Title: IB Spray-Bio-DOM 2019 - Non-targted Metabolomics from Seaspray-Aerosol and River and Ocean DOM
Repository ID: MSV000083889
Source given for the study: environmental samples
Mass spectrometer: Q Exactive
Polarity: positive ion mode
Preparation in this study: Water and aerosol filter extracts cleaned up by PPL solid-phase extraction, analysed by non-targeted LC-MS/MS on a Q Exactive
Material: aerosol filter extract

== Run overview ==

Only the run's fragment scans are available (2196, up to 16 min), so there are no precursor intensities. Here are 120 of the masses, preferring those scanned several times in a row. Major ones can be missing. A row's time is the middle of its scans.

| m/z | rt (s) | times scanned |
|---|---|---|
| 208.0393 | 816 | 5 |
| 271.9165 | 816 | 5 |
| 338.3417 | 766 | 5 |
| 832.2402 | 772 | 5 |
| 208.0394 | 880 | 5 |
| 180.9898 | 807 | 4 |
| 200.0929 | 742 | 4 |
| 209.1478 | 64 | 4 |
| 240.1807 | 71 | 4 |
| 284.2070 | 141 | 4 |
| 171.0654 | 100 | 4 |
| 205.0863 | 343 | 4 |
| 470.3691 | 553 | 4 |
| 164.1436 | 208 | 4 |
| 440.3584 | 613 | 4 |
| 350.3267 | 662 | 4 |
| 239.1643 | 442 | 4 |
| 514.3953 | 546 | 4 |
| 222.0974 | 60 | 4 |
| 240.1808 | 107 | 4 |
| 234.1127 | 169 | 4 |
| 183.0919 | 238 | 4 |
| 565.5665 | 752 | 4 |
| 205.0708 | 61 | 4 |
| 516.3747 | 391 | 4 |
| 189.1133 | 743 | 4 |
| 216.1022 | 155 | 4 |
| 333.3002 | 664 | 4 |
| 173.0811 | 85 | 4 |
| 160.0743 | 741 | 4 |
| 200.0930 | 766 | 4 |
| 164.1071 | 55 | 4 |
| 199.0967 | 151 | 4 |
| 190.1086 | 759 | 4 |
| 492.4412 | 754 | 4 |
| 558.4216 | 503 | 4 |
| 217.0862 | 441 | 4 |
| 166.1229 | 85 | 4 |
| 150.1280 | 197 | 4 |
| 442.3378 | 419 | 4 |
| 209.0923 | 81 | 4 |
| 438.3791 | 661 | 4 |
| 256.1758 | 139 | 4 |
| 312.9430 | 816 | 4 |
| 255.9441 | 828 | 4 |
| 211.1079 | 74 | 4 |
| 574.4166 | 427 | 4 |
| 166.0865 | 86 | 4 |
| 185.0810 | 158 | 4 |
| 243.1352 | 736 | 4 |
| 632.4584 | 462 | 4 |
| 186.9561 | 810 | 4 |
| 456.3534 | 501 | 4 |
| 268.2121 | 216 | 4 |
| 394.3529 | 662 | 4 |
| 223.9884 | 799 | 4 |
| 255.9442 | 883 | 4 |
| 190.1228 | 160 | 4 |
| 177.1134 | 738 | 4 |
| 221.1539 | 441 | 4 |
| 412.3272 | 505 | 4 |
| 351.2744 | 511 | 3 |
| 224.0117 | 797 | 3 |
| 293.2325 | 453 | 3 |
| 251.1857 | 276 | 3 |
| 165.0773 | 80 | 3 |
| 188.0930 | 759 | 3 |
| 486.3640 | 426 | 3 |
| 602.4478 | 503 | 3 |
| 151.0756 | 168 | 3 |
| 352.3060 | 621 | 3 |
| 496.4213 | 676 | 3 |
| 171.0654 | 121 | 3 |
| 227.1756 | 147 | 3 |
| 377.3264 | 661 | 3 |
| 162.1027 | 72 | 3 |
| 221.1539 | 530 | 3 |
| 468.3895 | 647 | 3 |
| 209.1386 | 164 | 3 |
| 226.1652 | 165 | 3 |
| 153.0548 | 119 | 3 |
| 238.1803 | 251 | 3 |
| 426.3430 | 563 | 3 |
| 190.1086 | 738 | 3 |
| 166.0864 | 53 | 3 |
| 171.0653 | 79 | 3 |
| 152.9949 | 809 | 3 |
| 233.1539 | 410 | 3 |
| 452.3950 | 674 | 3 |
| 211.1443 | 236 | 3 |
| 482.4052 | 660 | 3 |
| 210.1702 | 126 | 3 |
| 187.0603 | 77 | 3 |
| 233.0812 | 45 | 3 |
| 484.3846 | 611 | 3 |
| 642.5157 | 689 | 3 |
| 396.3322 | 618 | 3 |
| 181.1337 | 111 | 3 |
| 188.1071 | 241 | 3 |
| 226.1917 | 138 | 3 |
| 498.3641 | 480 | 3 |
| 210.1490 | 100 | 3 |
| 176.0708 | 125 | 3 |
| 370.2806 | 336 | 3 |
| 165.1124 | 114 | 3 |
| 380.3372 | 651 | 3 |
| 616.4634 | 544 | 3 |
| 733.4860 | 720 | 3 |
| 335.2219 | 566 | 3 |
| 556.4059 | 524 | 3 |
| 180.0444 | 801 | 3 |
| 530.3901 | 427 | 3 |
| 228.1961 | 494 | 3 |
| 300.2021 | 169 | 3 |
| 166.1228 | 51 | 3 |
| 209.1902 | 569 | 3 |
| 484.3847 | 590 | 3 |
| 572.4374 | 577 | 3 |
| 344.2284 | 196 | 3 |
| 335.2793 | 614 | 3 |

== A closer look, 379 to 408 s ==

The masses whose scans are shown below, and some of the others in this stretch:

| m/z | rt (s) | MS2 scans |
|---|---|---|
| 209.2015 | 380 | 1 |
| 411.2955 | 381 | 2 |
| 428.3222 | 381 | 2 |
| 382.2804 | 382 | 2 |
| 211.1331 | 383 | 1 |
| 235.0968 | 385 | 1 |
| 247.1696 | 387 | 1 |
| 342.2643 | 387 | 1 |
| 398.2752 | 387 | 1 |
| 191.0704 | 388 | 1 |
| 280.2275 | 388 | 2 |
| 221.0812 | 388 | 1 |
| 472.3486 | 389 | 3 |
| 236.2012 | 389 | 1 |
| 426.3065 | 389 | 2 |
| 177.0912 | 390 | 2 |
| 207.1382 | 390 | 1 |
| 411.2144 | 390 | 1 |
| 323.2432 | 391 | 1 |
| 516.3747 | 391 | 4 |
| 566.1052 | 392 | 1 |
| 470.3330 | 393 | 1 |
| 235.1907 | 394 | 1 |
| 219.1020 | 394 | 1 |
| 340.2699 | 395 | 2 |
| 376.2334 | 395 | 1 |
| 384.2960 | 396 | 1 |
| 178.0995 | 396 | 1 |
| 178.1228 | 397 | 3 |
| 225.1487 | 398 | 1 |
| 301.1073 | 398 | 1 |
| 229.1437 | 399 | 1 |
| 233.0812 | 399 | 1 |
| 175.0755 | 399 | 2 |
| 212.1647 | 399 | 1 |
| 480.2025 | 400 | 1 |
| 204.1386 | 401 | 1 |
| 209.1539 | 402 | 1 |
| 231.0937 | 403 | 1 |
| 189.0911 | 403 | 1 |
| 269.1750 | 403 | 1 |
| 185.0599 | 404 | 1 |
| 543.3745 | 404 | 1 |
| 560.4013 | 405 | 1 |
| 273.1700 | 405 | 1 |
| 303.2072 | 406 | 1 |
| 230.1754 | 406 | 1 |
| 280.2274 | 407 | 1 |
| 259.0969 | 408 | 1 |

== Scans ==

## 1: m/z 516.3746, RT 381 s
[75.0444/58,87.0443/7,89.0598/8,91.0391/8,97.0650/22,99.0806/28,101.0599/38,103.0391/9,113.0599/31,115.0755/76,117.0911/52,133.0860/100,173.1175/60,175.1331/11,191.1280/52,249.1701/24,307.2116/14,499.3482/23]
C24H54NO10+; most likely C24H50O10 as [M+NH4]+. No structure assigned.
Assigned peaks:
- 75.0444 = C3H7O2+
- 87.0443 = C4H7O2+
- 89.0598 = C4H9O2+
- 91.0391 = C3H7O3+
- 97.0650 = C6H9O+
- 99.0806 = C6H11O+
- 101.0599 = C5H9O2+
- 103.0391 = C4H7O3+
- 113.0599 = C6H9O2+
- 115.0755 = C6H11O2+
- 117.0911 = C6H13O2+
- 133.0860 = C6H13O3+
- 173.1175 = C9H17O3+
- 175.1331 = C9H19O3+
- 191.1280 = C9H19O4+
- 249.1701 = C12H25O5+
- 499.3482 = C24H51O10+ loss of NH3

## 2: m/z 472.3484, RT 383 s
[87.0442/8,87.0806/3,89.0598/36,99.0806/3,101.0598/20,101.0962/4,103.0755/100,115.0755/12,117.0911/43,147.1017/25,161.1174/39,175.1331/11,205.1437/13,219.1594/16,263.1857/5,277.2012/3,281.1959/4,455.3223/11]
C22H50NO9+; most likely C22H46O9 as [M+NH4]+. No structure assigned.
Assigned peaks:
- 87.0442 = C4H7O2+
- 89.0598 = C4H9O2+
- 101.0598 = C5H9O2+
- 103.0755 = C5H11O2+
- 115.0755 = C6H11O2+
- 117.0911 = C6H13O2+
- 147.1017 = C7H15O3+
- 161.1174 = C8H17O3+
- 175.1331 = C9H19O3+
- 205.1437 = C10H21O4+
- 219.1594 = C11H23O4+
- 281.1959 = C13H29O6+
- 455.3223 = C22H47O9+ loss of NH3

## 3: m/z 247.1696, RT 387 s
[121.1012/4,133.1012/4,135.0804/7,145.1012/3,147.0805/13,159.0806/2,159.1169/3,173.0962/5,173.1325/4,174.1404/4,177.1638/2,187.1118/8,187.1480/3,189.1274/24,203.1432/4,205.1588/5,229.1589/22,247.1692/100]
C16H23O2+; most likely C16H22O2 as [M+H]+. No structure assigned.
Possible structures for C16H22O2 [M+H]+ (probability):
- CC(=O)C=C(C)C=CC1C(C)=CC(=O)CC1(C)C 6%
- 10-butyl-2-methyltricyclo[6.3.0.01,5]undec-10-ene-3,7-dione, CCCCC1=CC23C(CC(=O)C2C)CC(=O)C3C1 5%
- other 89%
Assigned peaks:
- 121.1012 = C9H13+
- 133.1012 = C10H13+
- 135.0804 = C9H11O+
- 145.1012 = C11H13+
- 147.0805 = C10H11O+
- 159.0806 = C11H11O+ loss of C5H12O
- 159.1169 = C12H15+ loss of C4H8O2
- 173.0962 = C12H13O+ loss of C4H10O
- 173.1325 = C13H17+ loss of C3H6O2
- 174.1404 = C13H18+•
- 177.1638 = C13H21+ loss of C3H2O2
- 187.1118 = C13H15O+ loss of C3H8O
- 187.1480 = C14H19+ loss of C2H4O2
- 189.1274 = C13H17O+ loss of C3H6O
- 203.1432 = C14H19O+ loss of C2H4O
- 205.1588 = C14H21O+ loss of C2H2O
- 229.1589 = C16H21O+ loss of H2O
- 247.1692 = C16H23O2+ precursor

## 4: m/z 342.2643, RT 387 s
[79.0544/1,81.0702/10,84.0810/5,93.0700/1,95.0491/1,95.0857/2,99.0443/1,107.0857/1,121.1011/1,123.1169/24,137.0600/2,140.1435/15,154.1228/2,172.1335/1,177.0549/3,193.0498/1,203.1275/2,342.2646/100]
Ion formula C19H36NO4+; adduct and structure open.
Assigned peaks:
- 79.0544 = C6H7+
- 81.0702 = C6H9+
- 84.0810 = C5H10N+
- 93.0700 = C7H9+
- 95.0491 = C6H7O+
- 95.0857 = C7H11+
- 99.0443 = C5H7O2+
- 107.0857 = C8H11+
- 121.1011 = C9H13+
- 123.1169 = C9H15+
- 137.0600 = C8H9O2+
- 140.1435 = C9H18N+
- 154.1228 = C9H16NO+
- 172.1335 = C9H18NO2+
- 203.1275 = C10H19O4+
- 342.2646 = C19H36NO4+ precursor

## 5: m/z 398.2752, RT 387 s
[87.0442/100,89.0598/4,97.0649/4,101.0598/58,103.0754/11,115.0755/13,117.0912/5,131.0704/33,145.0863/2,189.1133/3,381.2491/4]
C18H40NO8+; most likely C18H36O8 as [M+NH4]+. No structure assigned.
Assigned peaks:
- 87.0442 = C4H7O2+
- 101.0598 = C5H9O2+
- 103.0754 = C5H11O2+
- 115.0755 = C6H11O2+
- 117.0912 = C6H13O2+
- 131.0704 = C6H11O3+
- 381.2491 = C18H37O8+ loss of NH3

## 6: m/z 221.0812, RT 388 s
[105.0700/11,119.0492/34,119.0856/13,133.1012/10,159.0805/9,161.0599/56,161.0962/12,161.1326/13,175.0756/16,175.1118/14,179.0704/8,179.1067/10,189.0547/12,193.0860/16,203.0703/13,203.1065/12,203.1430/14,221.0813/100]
Ion formula C12H13O4+; adduct and structure open.
Assigned peaks:
- 105.0700 = C8H9+
- 119.0492 = C8H7O+
- 119.0856 = C9H11+
- 133.1012 = C10H13+ loss of C2O4
- 159.0805 = C11H11O+ loss of CH2O3
- 161.0599 = C10H9O2+ loss of C2H4O2
- 175.0756 = C11H11O2+ loss of CH2O2
- 179.0704 = C10H11O3+ loss of C2H2O
- 189.0547 = C11H9O3+ loss of CH4O
- 193.0860 = C11H13O3+ loss of CO
- 203.0703 = C12H11O3+ loss of H2O
- 221.0813 = C12H13O4+ precursor

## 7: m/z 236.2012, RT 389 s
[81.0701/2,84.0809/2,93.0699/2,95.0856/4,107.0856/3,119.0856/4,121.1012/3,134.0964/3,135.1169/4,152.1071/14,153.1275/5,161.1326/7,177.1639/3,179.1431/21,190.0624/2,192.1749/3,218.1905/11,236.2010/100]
Ion formula C15H26NO+; adduct and structure open.
Assigned peaks:
- 81.0701 = C6H9+
- 84.0809 = C5H10N+
- 93.0699 = C7H9+
- 95.0856 = C7H11+
- 107.0856 = C8H11+
- 119.0856 = C9H11+
- 121.1012 = C9H13+
- 134.0964 = C9H12N+
- 135.1169 = C10H15+
- 152.1071 = C9H14NO+ loss of C6H12
- 153.1275 = C10H17O+ loss of C5H9N
- 161.1326 = C12H17+ loss of C3H9NO
- 177.1639 = C13H21+ loss of C2H5NO
- 179.1431 = C12H19O+ loss of C3H7N
- 192.1749 = C13H22N+ loss of C2H4O
- 218.1905 = C15H24N+ loss of H2O
- 236.2010 = C15H26NO+ precursor

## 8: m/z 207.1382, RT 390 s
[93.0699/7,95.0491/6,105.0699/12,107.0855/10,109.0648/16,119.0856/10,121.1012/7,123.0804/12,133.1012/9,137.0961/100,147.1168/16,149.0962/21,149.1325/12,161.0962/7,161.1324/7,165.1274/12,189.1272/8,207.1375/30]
Ion formula C13H19O2+; adduct and structure open.
Assigned peaks:
- 93.0699 = C7H9+
- 95.0491 = C6H7O+
- 105.0699 = C8H9+
- 107.0855 = C8H11+
- 109.0648 = C7H9O+ loss of C6H10O
- 119.0856 = C9H11+ loss of C4H8O2
- 121.1012 = C9H13+ loss of C4H6O2
- 123.0804 = C8H11O+ loss of C5H8O
- 133.1012 = C10H13+ loss of C3H6O2
- 137.0961 = C9H13O+ loss of C4H6O
- 147.1168 = C11H15+ loss of C2H4O2
- 149.0962 = C10H13O+ loss of C3H6O
- 149.1325 = C11H17+ loss of C2H2O2
- 161.0962 = C11H13O+ loss of C2H6O
- 161.1324 = C12H17+ loss of CH2O2
- 165.1274 = C11H17O+ loss of C2H2O
- 189.1272 = C13H17O+ loss of H2O
- 207.1375 = C13H19O2+ precursor

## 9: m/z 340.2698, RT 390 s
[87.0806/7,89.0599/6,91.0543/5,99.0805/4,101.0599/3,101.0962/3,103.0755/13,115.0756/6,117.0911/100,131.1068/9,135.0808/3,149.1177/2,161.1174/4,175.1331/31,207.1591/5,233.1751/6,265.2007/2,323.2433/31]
C16H38NO6+; most likely C16H34O6 as [M+NH4]+. No structure assigned.
Possible structures for C16H34O6 [M+NH4]+ (probability):
- COCC(C)OCC(C)OCC(C)OCC(C)OCC(C)O 17%
- COCCCOCCCOCCCOCCCOCCCO (in silico) 14%
- COC(C)COC(C)COC(C)COC(C)COC(C)CO 12%
- other 57%
Assigned peaks:
- 87.0806 = C5H11O+
- 89.0599 = C4H9O2+
- 91.0543 = C7H7+
- 99.0805 = C6H11O+
- 103.0755 = C5H11O2+
- 115.0756 = C6H11O2+
- 117.0911 = C6H13O2+
- 131.1068 = C7H15O2+
- 161.1174 = C8H17O3+
- 175.1331 = C9H19O3+
- 207.1591 = C10H23O4+
- 323.2433 = C16H35O6+ loss of NH3

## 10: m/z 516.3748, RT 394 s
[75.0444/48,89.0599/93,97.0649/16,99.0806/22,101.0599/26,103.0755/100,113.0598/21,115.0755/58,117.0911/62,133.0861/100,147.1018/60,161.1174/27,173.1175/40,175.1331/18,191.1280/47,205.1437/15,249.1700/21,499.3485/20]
C24H54NO10+; most likely C24H50O10 as [M+NH4]+. No structure assigned.
Assigned peaks:
- 75.0444 = C3H7O2+
- 89.0599 = C4H9O2+
- 97.0649 = C6H9O+
- 99.0806 = C6H11O+
- 101.0599 = C5H9O2+
- 103.0755 = C5H11O2+
- 113.0598 = C6H9O2+
- 115.0755 = C6H11O2+
- 117.0911 = C6H13O2+
- 133.0861 = C6H13O3+
- 147.1018 = C7H15O3+
- 161.1174 = C8H17O3+
- 173.1175 = C9H17O3+
- 175.1331 = C9H19O3+
- 191.1280 = C9H19O4+
- 205.1437 = C10H21O4+
- 249.1700 = C12H25O5+
- 499.3485 = C24H51O10+ loss of NH3

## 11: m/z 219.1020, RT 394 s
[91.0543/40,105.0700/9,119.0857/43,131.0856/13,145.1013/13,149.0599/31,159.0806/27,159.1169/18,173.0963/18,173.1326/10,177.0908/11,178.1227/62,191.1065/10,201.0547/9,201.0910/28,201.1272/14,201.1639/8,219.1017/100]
Ion formula C13H15O3+; adduct and structure open.
Assigned peaks:
- 91.0543 = C7H7+
- 105.0700 = C8H9+
- 119.0857 = C9H11+
- 131.0856 = C10H11+ loss of C3H4O3
- 145.1013 = C11H13+ loss of C2H2O3
- 149.0599 = C9H9O2+ loss of C4H6O
- 159.0806 = C11H11O+ loss of C2H4O2
- 173.0963 = C12H13O+ loss of CH2O2
- 177.0908 = C11H13O2+ loss of C2H2O
- 191.1065 = C12H15O2+ loss of CO
- 201.0910 = C13H13O2+ loss of H2O
- 219.1017 = C13H15O3+ precursor

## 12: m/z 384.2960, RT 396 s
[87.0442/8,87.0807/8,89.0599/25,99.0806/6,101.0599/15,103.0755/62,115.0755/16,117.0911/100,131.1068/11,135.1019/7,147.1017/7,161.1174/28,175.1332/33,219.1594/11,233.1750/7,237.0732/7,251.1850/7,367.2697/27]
C18H42NO7+; most likely C18H38O7 as [M+NH4]+. No structure assigned.
Assigned peaks:
- 87.0442 = C4H7O2+
- 87.0807 = C5H11O+
- 89.0599 = C4H9O2+
- 99.0806 = C6H11O+
- 101.0599 = C5H9O2+
- 103.0755 = C5H11O2+
- 115.0755 = C6H11O2+
- 117.0911 = C6H13O2+
- 131.1068 = C7H15O2+
- 135.1019 = C6H15O3+
- 147.1017 = C7H15O3+
- 161.1174 = C8H17O3+
- 175.1332 = C9H19O3+
- 251.1850 = C12H27O5+
- 367.2697 = C18H39O7+ loss of NH3

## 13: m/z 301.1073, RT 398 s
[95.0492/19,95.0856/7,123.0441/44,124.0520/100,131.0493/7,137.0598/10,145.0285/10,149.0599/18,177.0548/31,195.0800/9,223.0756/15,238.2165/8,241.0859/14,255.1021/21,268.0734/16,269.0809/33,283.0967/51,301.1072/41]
C17H17O5+; most likely C17H16O5 as [M+H]+. No structure assigned.
Possible structures for C17H16O5 [M+H]+ (probability):
- COc1cc(C=C(C=O)Oc2ccccc2OC)ccc1O 42%
- 2,3-bis(4-hydroxy-3-methoxyphenyl)prop-2-enal, COc1cc(C=C(C=O)c2ccc(O)c(OC)c2)ccc1O 3%
- other 55%
Assigned peaks:
- 95.0492 = C6H7O+
- 95.0856 = C7H11+
- 123.0441 = C7H7O2+
- 124.0520 = C7H8O2+•
- 131.0493 = C9H7O+
- 137.0598 = C8H9O2+
- 145.0285 = C9H5O2+
- 149.0599 = C9H9O2+
- 177.0548 = C10H9O3+
- 195.0800 = C14H11O+
- 223.0756 = C15H11O2+ loss of C2H6O3
- 241.0859 = C15H13O3+ loss of C2H4O2
- 255.1021 = C16H15O3+ loss of CH2O2
- 268.0734 = C16H12O4+•
- 269.0809 = C16H13O4+ loss of CH4O
- 283.0967 = C17H15O4+ loss of H2O
- 301.1072 = C17H17O5+ precursor

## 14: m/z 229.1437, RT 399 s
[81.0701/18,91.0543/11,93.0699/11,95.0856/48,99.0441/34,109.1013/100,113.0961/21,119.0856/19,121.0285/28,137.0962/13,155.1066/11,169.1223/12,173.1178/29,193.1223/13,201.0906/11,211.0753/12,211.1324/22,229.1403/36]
C12H21O4+; most likely C12H20O4 as [M+H]+. No structure assigned.
Assigned peaks:
- 81.0701 = C6H9+
- 91.0543 = C7H7+
- 93.0699 = C7H9+
- 95.0856 = C7H11+
- 99.0441 = C5H7O2+
- 109.1013 = C8H13+
- 113.0961 = C7H13O+
- 119.0856 = C9H11+
- 121.0285 = C7H5O2+
- 137.0962 = C9H13O+ loss of C3H8O3
- 155.1066 = C9H15O2+ loss of C3H6O2
- 169.1223 = C10H17O2+ loss of C2H4O2
- 173.1178 = C9H17O3+ loss of C3H4O
- 193.1223 = C12H17O2+ loss of 2 H2O
- 211.1324 = C12H19O3+ loss of H2O

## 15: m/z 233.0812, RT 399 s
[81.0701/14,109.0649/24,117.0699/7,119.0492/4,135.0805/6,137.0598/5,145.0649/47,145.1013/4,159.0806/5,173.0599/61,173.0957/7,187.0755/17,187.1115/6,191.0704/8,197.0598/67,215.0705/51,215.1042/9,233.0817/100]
Ion formula C13H13O4+; adduct and structure open.
Assigned peaks:
- 81.0701 = C6H9+
- 109.0649 = C7H9O+
- 117.0699 = C9H9+
- 119.0492 = C8H7O+
- 135.0805 = C9H11O+ loss of C4H2O3
- 137.0598 = C8H9O2+ loss of C5H4O2
- 145.0649 = C10H9O+ loss of C3H4O3
- 145.1013 = C11H13+ loss of C2O4
- 159.0806 = C11H11O+ loss of C2H2O3
- 173.0599 = C11H9O2+ loss of C2H4O2
- 187.0755 = C12H11O2+ loss of CH2O2
- 191.0704 = C11H11O3+ loss of C2H2O
- 197.0598 = C13H9O2+ loss of 2 H2O
- 215.0705 = C13H11O3+ loss of H2O
- 233.0817 = C13H13O4+ precursor

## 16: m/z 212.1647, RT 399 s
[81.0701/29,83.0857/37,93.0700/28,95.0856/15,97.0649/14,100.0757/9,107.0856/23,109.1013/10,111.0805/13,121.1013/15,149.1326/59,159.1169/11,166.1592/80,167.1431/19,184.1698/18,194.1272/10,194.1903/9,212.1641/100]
Ion formula C12H22NO2+; adduct and structure open.
Assigned peaks:
- 81.0701 = C6H9+
- 83.0857 = C6H11+
- 93.0700 = C7H9+
- 95.0856 = C7H11+
- 97.0649 = C6H9O+
- 100.0757 = C5H10NO+
- 107.0856 = C8H11+
- 109.1013 = C8H13+
- 111.0805 = C7H11O+
- 121.1013 = C9H13+ loss of C3H9NO2
- 149.1326 = C11H17+ loss of CH5NO2
- 159.1169 = C12H15+ loss of 2 H2O + NH3
- 166.1592 = C11H20N+ loss of CH2O2
- 167.1431 = C11H19O+ loss of CH3NO
- 184.1698 = C11H22NO+ loss of CO
- 212.1641 = C12H22NO2+ precursor

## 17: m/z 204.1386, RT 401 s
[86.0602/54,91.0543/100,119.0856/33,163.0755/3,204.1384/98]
Ion formula C13H18NO+; adduct and structure open.
Possible structures for C13H19NO2 [M+H-H2O]+ (probability):
- 4-(1-phenylpropan-2-ylamino)butanoic acid, CC(Cc1ccccc1)NCCCC(=O)O (in silico) 11%
- other 89%
Assigned peaks:
- 86.0602 = C4H8NO+
- 91.0543 = C7H7+
- 119.0856 = C9H11+ loss of C4H7NO
- 204.1384 = C13H18NO+ precursor

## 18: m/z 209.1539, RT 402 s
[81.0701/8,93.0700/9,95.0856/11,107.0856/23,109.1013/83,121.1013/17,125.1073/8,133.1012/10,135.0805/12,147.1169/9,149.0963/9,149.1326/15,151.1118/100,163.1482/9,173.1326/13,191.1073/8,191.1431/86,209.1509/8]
Ion formula C13H21O2+; adduct and structure open.
Assigned peaks:
- 81.0701 = C6H9+
- 93.0700 = C7H9+
- 95.0856 = C7H11+
- 107.0856 = C8H11+
- 109.1013 = C8H13+
- 121.1013 = C9H13+ loss of C4H8O2
- 133.1012 = C10H13+ loss of C3H8O2
- 135.0805 = C9H11O+ loss of C4H10O
- 147.1169 = C11H15+ loss of C2H6O2
- 149.0963 = C10H13O+ loss of C3H8O
- 149.1326 = C11H17+ loss of C2H4O2
- 151.1118 = C10H15O+ loss of C3H6O
- 163.1482 = C12H19+ loss of CH2O2
- 173.1326 = C13H17+ loss of 2 H2O
- 191.1431 = C13H19O+ loss of H2O

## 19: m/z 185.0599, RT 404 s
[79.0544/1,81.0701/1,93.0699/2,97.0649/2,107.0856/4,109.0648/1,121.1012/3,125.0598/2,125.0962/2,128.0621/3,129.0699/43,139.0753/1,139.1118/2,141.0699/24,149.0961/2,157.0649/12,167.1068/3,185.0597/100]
C12H9O2+; most likely C12H8O2 as [M+H]+. No structure assigned.
Assigned peaks:
- 129.0699 = C10H9+ loss of C2O2
- 141.0699 = C11H9+ loss of CO2
- 157.0649 = C11H9O+ loss of CO
- 185.0597 = C12H9O2+ precursor

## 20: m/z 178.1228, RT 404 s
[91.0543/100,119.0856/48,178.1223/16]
Ion formula C11H16NO+; adduct and structure open.
Assigned peaks:
- 91.0543 = C7H7+ loss of C4H9NO
- 119.0856 = C9H11+ loss of C2H5NO
- 178.1223 = C11H16NO+ precursor

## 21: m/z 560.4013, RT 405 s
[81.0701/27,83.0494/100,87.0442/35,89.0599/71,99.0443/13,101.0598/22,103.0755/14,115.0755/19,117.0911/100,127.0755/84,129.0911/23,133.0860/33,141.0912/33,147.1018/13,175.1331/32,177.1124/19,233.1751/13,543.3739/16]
C26H58NO11+; most likely C26H54O11 as [M+NH4]+. No structure assigned.
Assigned peaks:
- 81.0701 = C6H9+
- 83.0494 = C5H7O+
- 87.0442 = C4H7O2+
- 89.0599 = C4H9O2+
- 99.0443 = C5H7O2+
- 101.0598 = C5H9O2+
- 103.0755 = C5H11O2+
- 115.0755 = C6H11O2+
- 117.0911 = C6H13O2+
- 127.0755 = C7H11O2+
- 129.0911 = C7H13O2+
- 133.0860 = C6H13O3+
- 141.0912 = C8H13O2+
- 147.1018 = C7H15O3+
- 175.1331 = C9H19O3+
- 177.1124 = C8H17O4+
- 233.1751 = C12H25O4+
- 543.3739 = C26H55O11+ loss of NH3

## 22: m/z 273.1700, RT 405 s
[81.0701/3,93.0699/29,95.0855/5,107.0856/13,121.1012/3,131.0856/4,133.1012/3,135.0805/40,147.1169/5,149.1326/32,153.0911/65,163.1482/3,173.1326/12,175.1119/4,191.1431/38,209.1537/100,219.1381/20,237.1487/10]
C14H25O5+; most likely C14H24O5 as [M+H]+. No structure assigned.
Assigned peaks:
- 93.0699 = C7H9+
- 95.0855 = C7H11+
- 107.0856 = C8H11+
- 131.0856 = C10H11+
- 135.0805 = C9H11O+
- 147.1169 = C11H15+
- 149.1326 = C11H17+
- 153.0911 = C9H13O2+
- 173.1326 = C13H17+
- 191.1431 = C13H19O+
- 209.1537 = C13H21O2+ loss of CH2O2 + H2O
- 219.1381 = C14H19O2+ loss of 3 H2O
- 237.1487 = C14H21O3+ loss of 2 H2O

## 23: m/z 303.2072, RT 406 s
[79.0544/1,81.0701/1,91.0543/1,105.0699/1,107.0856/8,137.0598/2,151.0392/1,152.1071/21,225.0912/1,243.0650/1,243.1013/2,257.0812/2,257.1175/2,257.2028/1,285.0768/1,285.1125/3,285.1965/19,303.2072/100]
Ion formula probably C18H27N2O2+.
Assigned peaks:
- 79.0544 = C6H7+
- 81.0701 = C6H9+
- 91.0543 = C7H7+
- 105.0699 = C8H9+
- 107.0856 = C8H11+
- 137.0598 = C8H9O2+
- 152.1071 = C9H14NO+
- 285.1965 = C18H25N2O+ loss of H2O
- 303.2072 = C18H27N2O2+ precursor

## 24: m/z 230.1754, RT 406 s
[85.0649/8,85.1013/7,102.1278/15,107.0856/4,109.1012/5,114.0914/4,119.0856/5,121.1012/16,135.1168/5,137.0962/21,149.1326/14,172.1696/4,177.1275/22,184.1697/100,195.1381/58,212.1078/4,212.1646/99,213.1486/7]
Ion formula C12H24NO3+; adduct and structure open.
Assigned peaks:
- 85.0649 = C5H9O+
- 85.1013 = C6H13+
- 102.1278 = C6H16N+
- 107.0856 = C8H11+
- 109.1012 = C8H13+
- 119.0856 = C9H11+
- 121.1012 = C9H13+
- 135.1168 = C10H15+
- 137.0962 = C9H13O+
- 149.1326 = C11H17+
- 172.1696 = C10H22NO+ loss of C2H2O2
- 177.1275 = C12H17O+ loss of 2 H2O + NH3
- 184.1697 = C11H22NO+ loss of CH2O2
- 195.1381 = C12H19O2+ loss of H2O + NH3
- 212.1646 = C12H22NO2+ loss of H2O
- 213.1486 = C12H21O3+ loss of NH3

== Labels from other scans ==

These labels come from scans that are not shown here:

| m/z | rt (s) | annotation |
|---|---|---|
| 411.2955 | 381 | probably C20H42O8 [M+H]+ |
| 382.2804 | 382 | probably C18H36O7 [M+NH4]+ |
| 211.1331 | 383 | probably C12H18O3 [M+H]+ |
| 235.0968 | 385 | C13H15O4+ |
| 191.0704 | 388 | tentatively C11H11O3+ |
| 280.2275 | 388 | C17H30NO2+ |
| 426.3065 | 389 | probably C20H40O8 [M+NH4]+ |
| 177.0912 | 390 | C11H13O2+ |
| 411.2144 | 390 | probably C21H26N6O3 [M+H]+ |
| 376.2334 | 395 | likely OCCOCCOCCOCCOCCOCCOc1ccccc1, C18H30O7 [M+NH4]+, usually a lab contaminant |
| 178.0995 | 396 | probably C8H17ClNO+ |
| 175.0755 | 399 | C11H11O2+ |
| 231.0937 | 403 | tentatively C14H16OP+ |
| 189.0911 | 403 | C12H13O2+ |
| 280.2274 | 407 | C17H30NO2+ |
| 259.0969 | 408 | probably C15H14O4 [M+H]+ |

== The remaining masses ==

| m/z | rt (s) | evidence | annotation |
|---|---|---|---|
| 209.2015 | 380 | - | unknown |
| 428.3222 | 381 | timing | probably [M+NH4]+ of the molecule that gives 411.2955 (C20H42O8) |
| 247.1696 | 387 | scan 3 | probably C16H22O2 [M+H]+ |
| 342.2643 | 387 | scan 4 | C19H36NO4+ |
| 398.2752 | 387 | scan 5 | probably C18H36O8 [M+NH4]+ |
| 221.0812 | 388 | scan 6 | C12H13O4+ |
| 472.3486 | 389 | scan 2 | probably C22H46O9 [M+NH4]+, in a PEG-type series, so probably a contaminant |
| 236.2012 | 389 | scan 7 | C15H26NO+ |
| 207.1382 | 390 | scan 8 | C13H19O2+ |
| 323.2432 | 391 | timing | probably [M+H]+ of the molecule that gives 340.2699 (C16H34O6), in a PEG-type series, so probably a contaminant |
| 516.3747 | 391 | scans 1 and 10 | probably C24H50O10 [M+NH4]+, in a PEG-type series, so probably a contaminant |
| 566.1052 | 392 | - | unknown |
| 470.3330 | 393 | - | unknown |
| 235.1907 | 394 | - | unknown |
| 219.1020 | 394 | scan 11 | C13H15O3+ |
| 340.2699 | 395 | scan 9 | probably C16H34O6 [M+NH4]+, in a PEG-type series, so probably a contaminant |
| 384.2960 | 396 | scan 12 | probably C18H38O7 [M+NH4]+, in a PEG-type series, so probably a contaminant |
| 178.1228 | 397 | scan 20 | C11H16NO+ |
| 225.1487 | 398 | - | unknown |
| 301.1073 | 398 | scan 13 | probably C17H16O5 [M+H]+ |
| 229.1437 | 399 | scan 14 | probably C12H20O4 [M+H]+ |
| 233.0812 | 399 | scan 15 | C13H13O4+ |
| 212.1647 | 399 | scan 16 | C12H22NO2+ |
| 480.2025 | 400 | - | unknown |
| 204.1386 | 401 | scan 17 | C13H18NO+ |
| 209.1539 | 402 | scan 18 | C13H21O2+ |
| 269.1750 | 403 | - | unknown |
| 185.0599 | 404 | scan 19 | probably C12H8O2 [M+H]+ |
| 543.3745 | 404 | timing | probably [M+H]+ of the molecule that gives 560.4013 (C26H54O11), in a PEG-type series, so probably a contaminant |
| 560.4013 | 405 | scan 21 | probably C26H54O11 [M+NH4]+, in a PEG-type series, so probably a contaminant |
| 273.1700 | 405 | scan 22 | probably C14H24O5 [M+H]+ |
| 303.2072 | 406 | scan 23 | tentatively C18H27N2O2+ |
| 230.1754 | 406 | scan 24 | C12H24NO3+ |

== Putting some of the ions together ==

- At 381 s, 2 masses probably come from one molecule, C20H42O8: 411.2955 [M+H]+ and 428.3222 [M+NH4]+.
- At 395 s, 2 masses probably come from one molecule, C16H34O6, in a PEG-type series, so probably a contaminant: 340.2699 [M+NH4]+ and 323.2432 [M+H]+.
- At 405 s, 2 masses probably come from one molecule, C26H54O11, in a PEG-type series, so probably a contaminant: 560.4013 [M+NH4]+ and 543.3745 [M+H]+.